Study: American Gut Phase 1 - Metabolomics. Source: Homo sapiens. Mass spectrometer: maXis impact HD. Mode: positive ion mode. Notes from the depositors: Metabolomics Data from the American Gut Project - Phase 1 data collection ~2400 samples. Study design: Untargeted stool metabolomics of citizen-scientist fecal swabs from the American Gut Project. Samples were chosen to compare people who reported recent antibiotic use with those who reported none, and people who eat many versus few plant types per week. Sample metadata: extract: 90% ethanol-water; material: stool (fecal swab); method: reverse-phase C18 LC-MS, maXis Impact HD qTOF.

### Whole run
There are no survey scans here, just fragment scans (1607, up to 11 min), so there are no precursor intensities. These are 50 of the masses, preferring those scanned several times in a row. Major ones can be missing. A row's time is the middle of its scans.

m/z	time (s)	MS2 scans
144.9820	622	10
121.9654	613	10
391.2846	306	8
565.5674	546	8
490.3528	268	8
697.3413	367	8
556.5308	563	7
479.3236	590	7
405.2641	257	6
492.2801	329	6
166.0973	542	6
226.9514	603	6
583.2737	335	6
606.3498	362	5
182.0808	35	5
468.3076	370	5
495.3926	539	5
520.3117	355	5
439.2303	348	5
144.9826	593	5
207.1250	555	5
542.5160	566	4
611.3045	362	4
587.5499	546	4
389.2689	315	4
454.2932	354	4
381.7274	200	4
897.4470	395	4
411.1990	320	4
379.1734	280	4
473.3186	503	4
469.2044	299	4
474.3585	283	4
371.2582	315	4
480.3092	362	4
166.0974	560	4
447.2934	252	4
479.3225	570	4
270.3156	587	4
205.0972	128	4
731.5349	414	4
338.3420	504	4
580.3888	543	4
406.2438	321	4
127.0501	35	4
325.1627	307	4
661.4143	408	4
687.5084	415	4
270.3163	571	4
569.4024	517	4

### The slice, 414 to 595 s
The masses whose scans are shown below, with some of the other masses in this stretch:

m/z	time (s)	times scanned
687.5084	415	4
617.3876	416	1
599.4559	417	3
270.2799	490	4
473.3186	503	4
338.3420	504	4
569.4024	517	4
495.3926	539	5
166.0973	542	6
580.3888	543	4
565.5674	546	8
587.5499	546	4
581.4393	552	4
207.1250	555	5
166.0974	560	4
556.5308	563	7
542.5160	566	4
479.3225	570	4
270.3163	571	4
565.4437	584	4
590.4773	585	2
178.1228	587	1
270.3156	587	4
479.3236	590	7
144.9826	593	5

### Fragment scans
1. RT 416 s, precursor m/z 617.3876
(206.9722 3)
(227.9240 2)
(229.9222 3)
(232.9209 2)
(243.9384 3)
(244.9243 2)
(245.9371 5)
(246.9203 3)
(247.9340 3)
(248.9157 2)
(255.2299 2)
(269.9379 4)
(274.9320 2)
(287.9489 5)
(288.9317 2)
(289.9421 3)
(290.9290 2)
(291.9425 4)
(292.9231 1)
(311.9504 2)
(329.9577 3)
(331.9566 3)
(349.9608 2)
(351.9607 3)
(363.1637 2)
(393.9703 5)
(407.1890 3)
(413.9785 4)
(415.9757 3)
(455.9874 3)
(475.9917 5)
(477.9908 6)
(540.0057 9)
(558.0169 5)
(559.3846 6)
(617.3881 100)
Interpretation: Best ion formula, uncertain: C30H58NaO11+. A better scan would help confirm this.

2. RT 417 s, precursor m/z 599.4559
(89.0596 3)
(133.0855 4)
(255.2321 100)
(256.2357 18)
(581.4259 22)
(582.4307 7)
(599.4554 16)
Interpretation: Best ion formula, uncertain: C31H65O10+. The selected precursor is its M+2 isotope peak. (p = 0.56)

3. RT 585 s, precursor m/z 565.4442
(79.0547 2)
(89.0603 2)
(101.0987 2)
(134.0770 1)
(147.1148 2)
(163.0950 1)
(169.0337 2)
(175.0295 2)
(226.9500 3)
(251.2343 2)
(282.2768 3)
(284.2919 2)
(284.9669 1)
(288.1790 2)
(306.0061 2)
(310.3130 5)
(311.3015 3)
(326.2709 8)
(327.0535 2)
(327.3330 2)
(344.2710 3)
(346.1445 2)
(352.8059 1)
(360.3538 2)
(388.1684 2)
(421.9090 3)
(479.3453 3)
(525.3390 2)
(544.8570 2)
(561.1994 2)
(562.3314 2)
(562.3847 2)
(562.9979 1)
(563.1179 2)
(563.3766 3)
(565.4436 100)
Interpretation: Best ion formula, uncertain: C32H62NaO6+. This ion alone may not settle the call.

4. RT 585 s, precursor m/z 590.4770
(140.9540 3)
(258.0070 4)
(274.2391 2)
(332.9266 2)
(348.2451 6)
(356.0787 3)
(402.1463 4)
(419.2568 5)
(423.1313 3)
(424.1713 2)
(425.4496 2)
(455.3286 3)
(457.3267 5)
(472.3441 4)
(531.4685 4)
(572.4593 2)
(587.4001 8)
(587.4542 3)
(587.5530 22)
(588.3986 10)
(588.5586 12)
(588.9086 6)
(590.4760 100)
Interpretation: Best ion formula, uncertain: C34H65NNaO5+. This ion alone may not settle the call.

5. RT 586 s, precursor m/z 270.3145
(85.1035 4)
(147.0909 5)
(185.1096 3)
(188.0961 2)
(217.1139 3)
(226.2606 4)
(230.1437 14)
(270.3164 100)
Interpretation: Best ion formula, uncertain: C18H40N+. A better scan would help confirm this.

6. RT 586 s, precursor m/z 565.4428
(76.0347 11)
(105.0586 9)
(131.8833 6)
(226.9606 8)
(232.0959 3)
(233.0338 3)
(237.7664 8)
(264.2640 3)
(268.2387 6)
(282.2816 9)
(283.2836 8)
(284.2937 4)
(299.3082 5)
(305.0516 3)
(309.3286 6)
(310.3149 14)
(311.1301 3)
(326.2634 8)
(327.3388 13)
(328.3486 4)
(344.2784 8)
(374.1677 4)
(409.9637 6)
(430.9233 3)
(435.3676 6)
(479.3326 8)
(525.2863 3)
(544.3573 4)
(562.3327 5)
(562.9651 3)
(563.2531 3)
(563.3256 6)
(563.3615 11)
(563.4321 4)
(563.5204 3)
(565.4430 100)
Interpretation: Best ion formula, uncertain: C32H62NaO6+. This ion alone may not settle the call.

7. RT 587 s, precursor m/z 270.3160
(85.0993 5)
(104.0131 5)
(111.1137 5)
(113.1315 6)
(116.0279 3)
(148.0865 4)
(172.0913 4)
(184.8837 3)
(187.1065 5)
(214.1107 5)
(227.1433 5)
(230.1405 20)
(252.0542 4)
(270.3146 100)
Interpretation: Best ion formula, uncertain: C18H40N+.

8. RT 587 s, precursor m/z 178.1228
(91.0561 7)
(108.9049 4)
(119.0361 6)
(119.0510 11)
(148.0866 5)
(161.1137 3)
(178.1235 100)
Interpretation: Best ion formula, uncertain: C11H16NO+.

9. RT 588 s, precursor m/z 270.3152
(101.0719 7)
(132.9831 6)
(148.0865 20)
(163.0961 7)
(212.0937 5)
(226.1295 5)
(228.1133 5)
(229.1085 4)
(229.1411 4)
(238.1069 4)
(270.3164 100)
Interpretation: Best ion formula, uncertain: C18H40N+.

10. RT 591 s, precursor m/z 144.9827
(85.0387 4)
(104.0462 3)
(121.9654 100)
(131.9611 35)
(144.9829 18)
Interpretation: Likely inorganic or metal-containing ion. (p = 0.80)

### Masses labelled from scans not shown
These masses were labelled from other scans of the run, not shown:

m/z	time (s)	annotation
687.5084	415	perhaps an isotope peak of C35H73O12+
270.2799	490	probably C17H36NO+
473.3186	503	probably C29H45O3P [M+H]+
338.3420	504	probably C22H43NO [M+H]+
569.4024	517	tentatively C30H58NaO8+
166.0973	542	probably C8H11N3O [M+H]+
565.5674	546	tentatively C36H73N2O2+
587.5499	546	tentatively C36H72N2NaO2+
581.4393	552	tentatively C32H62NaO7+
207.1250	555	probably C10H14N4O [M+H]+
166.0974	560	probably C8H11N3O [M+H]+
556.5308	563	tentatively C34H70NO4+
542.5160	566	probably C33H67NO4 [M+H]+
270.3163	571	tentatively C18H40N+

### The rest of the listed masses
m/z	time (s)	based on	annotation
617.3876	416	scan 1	tentatively C30H58NaO11+, in a PEG-type series, so probably a contaminant
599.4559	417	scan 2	perhaps an isotope peak of C31H65O10+
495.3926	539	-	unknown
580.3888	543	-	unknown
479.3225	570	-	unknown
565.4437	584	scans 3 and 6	tentatively C32H62NaO6+
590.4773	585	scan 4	tentatively C34H65NNaO5+
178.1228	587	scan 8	tentatively C11H16NO+
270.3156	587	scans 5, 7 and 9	tentatively C18H40N+
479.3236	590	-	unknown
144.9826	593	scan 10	probably an inorganic or metal-containing ion